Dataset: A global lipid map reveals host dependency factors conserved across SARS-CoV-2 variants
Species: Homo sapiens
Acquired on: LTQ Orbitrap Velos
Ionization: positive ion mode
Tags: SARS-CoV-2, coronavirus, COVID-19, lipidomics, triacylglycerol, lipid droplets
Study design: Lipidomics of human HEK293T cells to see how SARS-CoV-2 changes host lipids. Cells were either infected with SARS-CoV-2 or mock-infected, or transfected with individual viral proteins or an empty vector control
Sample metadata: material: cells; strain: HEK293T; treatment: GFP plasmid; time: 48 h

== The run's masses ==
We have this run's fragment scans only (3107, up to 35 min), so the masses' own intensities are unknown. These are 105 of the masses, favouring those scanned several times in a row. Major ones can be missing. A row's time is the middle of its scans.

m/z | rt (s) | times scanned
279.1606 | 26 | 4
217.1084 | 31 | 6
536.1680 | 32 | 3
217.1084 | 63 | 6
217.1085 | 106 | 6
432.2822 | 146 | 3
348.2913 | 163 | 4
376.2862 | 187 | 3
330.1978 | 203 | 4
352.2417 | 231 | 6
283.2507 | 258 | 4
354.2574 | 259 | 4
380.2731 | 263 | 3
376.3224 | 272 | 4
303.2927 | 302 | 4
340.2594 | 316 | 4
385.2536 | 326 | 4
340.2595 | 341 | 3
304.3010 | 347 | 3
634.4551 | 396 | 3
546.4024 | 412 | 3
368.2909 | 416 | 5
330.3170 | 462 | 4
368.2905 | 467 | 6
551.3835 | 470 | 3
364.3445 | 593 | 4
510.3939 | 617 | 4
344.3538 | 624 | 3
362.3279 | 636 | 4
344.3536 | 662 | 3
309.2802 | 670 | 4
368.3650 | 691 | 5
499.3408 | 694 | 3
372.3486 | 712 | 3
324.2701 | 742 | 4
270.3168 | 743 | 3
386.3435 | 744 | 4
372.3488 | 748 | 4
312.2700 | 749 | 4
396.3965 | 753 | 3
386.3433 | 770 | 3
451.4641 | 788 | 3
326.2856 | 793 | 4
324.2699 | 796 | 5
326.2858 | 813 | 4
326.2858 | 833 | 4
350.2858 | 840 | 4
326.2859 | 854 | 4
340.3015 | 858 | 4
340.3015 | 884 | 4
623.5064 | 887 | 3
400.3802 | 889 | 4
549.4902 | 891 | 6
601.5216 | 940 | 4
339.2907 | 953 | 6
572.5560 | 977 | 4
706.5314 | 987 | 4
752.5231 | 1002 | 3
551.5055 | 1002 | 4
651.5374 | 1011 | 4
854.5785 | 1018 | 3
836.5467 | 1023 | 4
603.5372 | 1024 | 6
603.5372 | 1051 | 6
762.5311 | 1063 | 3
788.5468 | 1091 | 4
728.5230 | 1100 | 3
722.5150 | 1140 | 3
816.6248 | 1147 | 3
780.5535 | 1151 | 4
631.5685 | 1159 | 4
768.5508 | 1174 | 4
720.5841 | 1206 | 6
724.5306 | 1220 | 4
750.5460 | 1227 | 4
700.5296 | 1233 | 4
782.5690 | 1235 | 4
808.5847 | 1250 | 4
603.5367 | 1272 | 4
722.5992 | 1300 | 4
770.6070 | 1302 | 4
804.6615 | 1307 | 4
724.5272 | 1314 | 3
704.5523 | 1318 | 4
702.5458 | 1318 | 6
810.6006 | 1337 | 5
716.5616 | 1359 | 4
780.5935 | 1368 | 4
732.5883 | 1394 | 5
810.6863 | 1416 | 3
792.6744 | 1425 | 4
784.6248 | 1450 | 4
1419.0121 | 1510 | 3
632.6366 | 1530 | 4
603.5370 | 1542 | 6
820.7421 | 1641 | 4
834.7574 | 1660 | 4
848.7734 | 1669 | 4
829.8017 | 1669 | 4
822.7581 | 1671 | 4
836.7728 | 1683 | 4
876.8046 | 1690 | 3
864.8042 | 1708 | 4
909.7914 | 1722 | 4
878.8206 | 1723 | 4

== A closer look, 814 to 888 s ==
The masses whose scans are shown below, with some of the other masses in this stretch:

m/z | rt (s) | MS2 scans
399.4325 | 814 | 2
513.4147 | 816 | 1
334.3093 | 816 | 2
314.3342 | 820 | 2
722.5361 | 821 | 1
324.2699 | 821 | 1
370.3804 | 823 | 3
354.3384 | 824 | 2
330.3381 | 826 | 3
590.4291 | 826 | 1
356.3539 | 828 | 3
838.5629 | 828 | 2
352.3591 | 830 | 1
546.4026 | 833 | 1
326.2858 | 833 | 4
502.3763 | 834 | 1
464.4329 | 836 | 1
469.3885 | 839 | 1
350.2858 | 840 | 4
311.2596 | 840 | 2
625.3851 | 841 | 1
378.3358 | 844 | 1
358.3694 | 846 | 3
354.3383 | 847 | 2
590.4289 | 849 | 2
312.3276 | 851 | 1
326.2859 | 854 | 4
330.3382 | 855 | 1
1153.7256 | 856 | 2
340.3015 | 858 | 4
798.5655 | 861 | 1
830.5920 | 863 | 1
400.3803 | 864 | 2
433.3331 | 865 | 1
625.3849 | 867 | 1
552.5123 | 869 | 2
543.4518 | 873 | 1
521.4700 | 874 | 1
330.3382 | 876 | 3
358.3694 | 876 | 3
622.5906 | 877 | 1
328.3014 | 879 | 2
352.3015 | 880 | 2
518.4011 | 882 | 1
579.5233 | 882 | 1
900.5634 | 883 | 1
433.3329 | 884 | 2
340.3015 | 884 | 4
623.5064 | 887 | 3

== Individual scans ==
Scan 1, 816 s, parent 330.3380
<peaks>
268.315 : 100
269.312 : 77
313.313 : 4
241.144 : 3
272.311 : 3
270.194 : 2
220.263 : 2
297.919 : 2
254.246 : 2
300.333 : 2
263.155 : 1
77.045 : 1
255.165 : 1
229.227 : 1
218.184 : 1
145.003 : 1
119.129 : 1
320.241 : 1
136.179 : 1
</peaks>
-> Tentative composition C20H44NO2+. Some main peaks are unassigned, so the spectrum may be mixed.

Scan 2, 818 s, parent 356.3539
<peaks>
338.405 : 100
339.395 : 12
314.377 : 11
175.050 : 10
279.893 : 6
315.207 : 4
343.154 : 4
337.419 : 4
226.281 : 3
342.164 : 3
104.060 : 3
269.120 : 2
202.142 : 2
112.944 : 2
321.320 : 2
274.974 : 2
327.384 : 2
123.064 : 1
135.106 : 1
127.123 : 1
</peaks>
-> Ion formula C22H46NO2+; adduct and structure open. This scan alone may not settle the call. Some main peaks are unassigned, so the spectrum may be mixed.

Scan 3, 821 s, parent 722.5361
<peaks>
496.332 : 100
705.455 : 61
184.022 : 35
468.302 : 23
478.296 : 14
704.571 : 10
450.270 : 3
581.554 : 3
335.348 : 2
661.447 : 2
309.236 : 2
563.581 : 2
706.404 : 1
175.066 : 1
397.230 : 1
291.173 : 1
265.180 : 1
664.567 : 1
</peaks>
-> Tentative composition C38H77NO9P+. This scan alone may not settle the call. Some main peaks are unassigned, so the spectrum may be mixed.

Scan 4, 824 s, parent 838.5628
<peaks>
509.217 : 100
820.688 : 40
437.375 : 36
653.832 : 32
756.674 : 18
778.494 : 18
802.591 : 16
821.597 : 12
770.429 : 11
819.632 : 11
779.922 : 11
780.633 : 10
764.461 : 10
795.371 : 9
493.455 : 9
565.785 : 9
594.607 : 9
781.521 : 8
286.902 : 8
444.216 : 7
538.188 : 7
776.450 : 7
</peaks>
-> Tentative composition C46H81NO10P+.

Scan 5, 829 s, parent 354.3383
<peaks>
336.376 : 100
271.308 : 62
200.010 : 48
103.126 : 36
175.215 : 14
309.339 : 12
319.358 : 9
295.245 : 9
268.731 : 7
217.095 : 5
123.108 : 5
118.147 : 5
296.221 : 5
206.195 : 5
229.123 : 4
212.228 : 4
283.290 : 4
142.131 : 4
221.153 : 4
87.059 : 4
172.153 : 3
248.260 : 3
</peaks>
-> Tentative composition C22H44NO2+. This scan alone may not settle the call. Some main peaks are unassigned, so the spectrum may be mixed.

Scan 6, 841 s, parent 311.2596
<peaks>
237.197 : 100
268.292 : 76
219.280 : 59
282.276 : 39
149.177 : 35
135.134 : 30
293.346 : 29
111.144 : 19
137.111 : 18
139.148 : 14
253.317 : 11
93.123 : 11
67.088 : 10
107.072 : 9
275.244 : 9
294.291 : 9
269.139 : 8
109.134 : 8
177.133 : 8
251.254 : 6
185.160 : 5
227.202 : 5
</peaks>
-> Tentative composition C19H35O3+. This scan alone may not settle the call. Some main peaks are unassigned, so the spectrum may be mixed.

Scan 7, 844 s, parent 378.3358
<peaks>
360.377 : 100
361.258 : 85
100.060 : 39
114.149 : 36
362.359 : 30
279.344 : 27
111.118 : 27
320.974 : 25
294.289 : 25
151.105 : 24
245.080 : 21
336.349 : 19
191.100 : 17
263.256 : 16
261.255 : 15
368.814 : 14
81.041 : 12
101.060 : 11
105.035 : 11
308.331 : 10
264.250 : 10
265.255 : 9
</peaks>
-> Ion formula C22H45NNaO2+; adduct and structure open. Another ion of the same compound would help confirm this. Some main peaks are unassigned, so the spectrum may be mixed.

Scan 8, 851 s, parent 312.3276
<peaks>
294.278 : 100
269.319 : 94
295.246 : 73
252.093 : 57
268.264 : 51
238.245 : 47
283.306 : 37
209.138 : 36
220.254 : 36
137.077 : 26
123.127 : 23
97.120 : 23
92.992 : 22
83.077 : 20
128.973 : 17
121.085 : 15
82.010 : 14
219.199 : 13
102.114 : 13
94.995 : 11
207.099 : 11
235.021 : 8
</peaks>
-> Ion formula C20H42NO+; adduct and structure open. This scan alone may not settle the call. Some main peaks are unassigned, so the spectrum may be mixed.

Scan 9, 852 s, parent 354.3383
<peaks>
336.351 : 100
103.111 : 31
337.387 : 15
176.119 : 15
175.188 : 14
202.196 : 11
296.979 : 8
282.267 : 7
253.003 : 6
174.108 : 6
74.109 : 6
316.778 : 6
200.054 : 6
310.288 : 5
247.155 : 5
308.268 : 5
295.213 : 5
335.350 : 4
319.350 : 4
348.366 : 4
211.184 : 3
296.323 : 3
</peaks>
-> Ion formula C22H44NO2+; adduct and structure open. This scan alone may not settle the call. Some main peaks are unassigned, so the spectrum may be mixed.

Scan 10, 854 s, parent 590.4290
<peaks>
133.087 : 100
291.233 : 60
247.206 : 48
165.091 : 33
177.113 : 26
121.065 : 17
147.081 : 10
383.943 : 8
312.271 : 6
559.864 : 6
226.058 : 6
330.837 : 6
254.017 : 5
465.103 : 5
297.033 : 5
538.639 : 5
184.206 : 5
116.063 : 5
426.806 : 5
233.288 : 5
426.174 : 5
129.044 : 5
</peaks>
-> [M+NH4]+ of C31H56O9; a weak lead is CCCCCCCCCc1ccc(OCCOCCOCCOCCOCCOCCOCCOCCO)cc1 or something close to it.
Assigned peaks: 312.271 = C22H34N+; 291.233 = C19H31O2+; 247.206 = C17H27O+; 184.206 = C12H26N+; 165.091 = C10H13O2+; 147.081 = C10H11O+; 121.065 = C8H9O+
Possible structures for C31H56O9 [M+NH4]+ (probability): 0.33 CCCCCCCCCc1ccc(OCCOCCOCCOCCOCCOCCOCCOCCO)cc1; 0.04 CCC(C)CCC(CC)c1ccc(OCCOCCOCCOCCOCCOCCOCCOCCO)cc1; 0.04 CCCCCCC(C)(C)c1ccc(OCCOCCOCCOCCOCCOCCOCCOCCO)cc1; 0.03 CCCCC(CCCC)c1ccc(OCCOCCOCCOCCOCCOCCOCCOCCO)cc1; 0.56 other

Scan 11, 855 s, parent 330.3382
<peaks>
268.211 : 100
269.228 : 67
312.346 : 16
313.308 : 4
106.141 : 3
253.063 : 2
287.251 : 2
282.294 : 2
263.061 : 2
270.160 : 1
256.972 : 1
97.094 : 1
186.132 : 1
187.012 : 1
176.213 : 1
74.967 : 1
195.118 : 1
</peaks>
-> Tentative composition C20H44NO2+. This scan alone may not settle the call. Some main peaks are unassigned, so the spectrum may be mixed.

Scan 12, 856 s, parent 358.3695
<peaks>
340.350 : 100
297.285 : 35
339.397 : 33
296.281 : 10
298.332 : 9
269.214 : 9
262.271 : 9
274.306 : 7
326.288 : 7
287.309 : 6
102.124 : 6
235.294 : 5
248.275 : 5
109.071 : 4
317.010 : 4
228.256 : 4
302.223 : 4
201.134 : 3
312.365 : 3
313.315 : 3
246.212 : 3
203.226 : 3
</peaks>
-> Tentative composition C22H48NO2+. Some main peaks are unassigned, so the spectrum may be mixed.

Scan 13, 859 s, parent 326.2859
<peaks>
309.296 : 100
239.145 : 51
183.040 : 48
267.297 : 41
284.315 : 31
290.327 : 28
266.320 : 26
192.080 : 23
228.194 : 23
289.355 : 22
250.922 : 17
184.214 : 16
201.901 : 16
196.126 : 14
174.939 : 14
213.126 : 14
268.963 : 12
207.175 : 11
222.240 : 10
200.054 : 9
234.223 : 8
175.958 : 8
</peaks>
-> Tentative composition C23H36N+. This scan alone may not settle the call. Some main peaks are unassigned, so the spectrum may be mixed.

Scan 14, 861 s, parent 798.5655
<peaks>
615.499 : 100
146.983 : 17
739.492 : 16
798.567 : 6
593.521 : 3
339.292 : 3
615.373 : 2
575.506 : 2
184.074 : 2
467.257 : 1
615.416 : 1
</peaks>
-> C42H82NNaO9P+; most likely C42H82NO9P as [M+Na]+. No structure assigned.
Assigned peaks: 798.567 = C42H82NNaO9P+ (precursor); 739.492 = C39H73NaO9P+ (loss of C3H9N); 146.983 = C2H5NaO4P+

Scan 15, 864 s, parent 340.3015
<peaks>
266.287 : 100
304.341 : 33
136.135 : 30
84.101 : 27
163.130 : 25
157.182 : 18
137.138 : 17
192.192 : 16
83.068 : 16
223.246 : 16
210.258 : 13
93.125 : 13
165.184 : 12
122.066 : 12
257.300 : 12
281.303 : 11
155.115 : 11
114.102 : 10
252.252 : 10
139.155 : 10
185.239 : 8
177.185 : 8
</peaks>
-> Tentative composition C24H38N+. This scan alone may not settle the call. Some main peaks are unassigned, so the spectrum may be mixed.

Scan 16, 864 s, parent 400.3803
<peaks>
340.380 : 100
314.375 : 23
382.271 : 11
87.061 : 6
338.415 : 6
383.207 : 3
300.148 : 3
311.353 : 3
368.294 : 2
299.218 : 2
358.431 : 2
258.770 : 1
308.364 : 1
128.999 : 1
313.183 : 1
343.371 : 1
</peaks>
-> Tentative composition C24H50NO3+. This scan alone may not settle the call.

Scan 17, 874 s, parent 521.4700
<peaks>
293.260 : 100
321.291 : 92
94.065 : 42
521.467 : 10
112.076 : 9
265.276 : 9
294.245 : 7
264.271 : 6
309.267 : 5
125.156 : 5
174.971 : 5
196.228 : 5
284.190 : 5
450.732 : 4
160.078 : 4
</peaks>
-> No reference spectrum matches. Tentative formulas, best first: C32H61N2O3+, score 0.85. If right, neutral C32H60N2O3, [M+H]+. Under C32H61N2O3+: peaks explained: 321.291 C20H37N2O+, 293.260 C18H33N2O+, 264.271 C18H34N+, 112.076 C6H10NO+, 94.065 C6H8N+.

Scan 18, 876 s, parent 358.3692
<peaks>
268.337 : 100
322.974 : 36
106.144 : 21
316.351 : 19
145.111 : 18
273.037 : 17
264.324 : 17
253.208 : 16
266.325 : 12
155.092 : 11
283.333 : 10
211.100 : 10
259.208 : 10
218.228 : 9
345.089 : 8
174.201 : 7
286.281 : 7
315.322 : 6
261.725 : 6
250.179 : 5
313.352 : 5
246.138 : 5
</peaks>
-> Tentative composition C22H48NO2+.

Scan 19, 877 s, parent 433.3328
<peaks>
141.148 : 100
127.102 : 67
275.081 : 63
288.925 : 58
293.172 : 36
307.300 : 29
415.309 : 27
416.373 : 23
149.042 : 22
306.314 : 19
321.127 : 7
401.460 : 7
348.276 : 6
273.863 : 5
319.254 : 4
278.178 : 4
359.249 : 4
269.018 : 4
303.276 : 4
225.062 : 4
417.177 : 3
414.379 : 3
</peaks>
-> Tentative composition C27H45O4+. Some main peaks are unassigned, so the spectrum may be mixed.

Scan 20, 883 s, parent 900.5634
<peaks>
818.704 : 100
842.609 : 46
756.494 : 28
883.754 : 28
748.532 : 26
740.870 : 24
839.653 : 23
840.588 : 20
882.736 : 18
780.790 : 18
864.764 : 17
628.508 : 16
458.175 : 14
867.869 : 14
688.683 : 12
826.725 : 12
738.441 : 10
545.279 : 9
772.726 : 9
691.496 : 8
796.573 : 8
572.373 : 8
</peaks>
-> Tentative composition C47H83NO13P+. This scan alone may not settle the call. Some main peaks are unassigned, so the spectrum may be mixed.

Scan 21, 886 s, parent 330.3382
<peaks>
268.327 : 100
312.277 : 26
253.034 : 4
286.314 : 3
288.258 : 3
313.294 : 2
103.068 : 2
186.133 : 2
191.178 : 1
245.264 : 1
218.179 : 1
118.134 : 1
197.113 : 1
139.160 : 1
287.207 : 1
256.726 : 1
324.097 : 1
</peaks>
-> Tentative composition C20H44NO2+. Some main peaks are unassigned, so the spectrum may be mixed.

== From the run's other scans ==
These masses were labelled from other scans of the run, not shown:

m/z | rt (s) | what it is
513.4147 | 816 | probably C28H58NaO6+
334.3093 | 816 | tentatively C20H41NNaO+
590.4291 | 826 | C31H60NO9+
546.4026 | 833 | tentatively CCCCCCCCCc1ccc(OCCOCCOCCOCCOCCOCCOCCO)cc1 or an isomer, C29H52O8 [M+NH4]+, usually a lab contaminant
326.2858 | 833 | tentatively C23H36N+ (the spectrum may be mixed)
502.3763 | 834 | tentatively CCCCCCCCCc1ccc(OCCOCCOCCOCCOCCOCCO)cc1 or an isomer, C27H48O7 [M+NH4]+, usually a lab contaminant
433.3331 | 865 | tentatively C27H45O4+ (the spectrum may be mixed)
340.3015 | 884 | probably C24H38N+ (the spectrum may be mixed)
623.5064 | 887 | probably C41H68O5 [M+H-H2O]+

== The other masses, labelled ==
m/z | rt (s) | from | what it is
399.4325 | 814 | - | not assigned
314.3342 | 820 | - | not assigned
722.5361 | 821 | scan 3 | tentatively C38H77NO9P+ (the spectrum may be mixed)
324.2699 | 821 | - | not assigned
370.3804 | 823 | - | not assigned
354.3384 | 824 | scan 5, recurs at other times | tentatively C22H44NO2+ (the spectrum may be mixed) (perhaps background, or a peak's tail)
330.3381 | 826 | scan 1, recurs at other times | tentatively C20H44NO2+ (the spectrum may be mixed) (perhaps background, or a peak's tail)
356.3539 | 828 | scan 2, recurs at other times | probably C22H46NO2+ (the spectrum may be mixed) (perhaps background, or a peak's tail)
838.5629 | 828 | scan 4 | tentatively C46H81NO10P+
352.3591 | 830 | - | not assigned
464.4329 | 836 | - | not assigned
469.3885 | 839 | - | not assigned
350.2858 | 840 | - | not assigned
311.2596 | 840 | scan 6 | tentatively C19H35O3+ (the spectrum may be mixed)
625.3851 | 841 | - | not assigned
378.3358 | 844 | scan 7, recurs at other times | probably C22H45NNaO2+ (the spectrum may be mixed) (perhaps background, or a peak's tail)
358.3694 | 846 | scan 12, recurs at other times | tentatively C22H48NO2+ (the spectrum may be mixed) (perhaps background, or a peak's tail)
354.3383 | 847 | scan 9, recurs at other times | probably C22H44NO2+ (the spectrum may be mixed) (perhaps background, or a peak's tail)
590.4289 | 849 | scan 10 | tentatively CCCCCCCCCc1ccc(OCCOCCOCCOCCOCCOCCOCCOCCO)cc1 or an isomer, C31H56O9 [M+NH4]+, usually a lab contaminant
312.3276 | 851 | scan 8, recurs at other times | probably C20H42NO+ (the spectrum may be mixed) (perhaps background, or a peak's tail)
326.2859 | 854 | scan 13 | tentatively C23H36N+ (the spectrum may be mixed)
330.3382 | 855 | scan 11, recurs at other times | tentatively C20H44NO2+ (the spectrum may be mixed) (perhaps background, or a peak's tail)
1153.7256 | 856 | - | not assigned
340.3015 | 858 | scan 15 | tentatively C24H38N+ (the spectrum may be mixed)
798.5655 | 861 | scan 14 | probably C42H82NO9P [M+Na]+
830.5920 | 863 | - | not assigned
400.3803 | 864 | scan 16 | tentatively C24H50NO3+
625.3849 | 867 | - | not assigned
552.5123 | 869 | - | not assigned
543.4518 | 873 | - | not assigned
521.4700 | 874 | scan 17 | not assigned
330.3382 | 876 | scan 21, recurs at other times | tentatively C20H44NO2+ (the spectrum may be mixed) (perhaps background, or a peak's tail)
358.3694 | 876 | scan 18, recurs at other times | tentatively C22H48NO2+ (perhaps background, or a peak's tail)
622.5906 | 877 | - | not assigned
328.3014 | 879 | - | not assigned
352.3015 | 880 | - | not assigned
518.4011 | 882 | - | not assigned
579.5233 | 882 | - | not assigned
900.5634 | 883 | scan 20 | tentatively C47H83NO13P+ (the spectrum may be mixed)
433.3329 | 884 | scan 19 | tentatively C27H45O4+ (the spectrum may be mixed)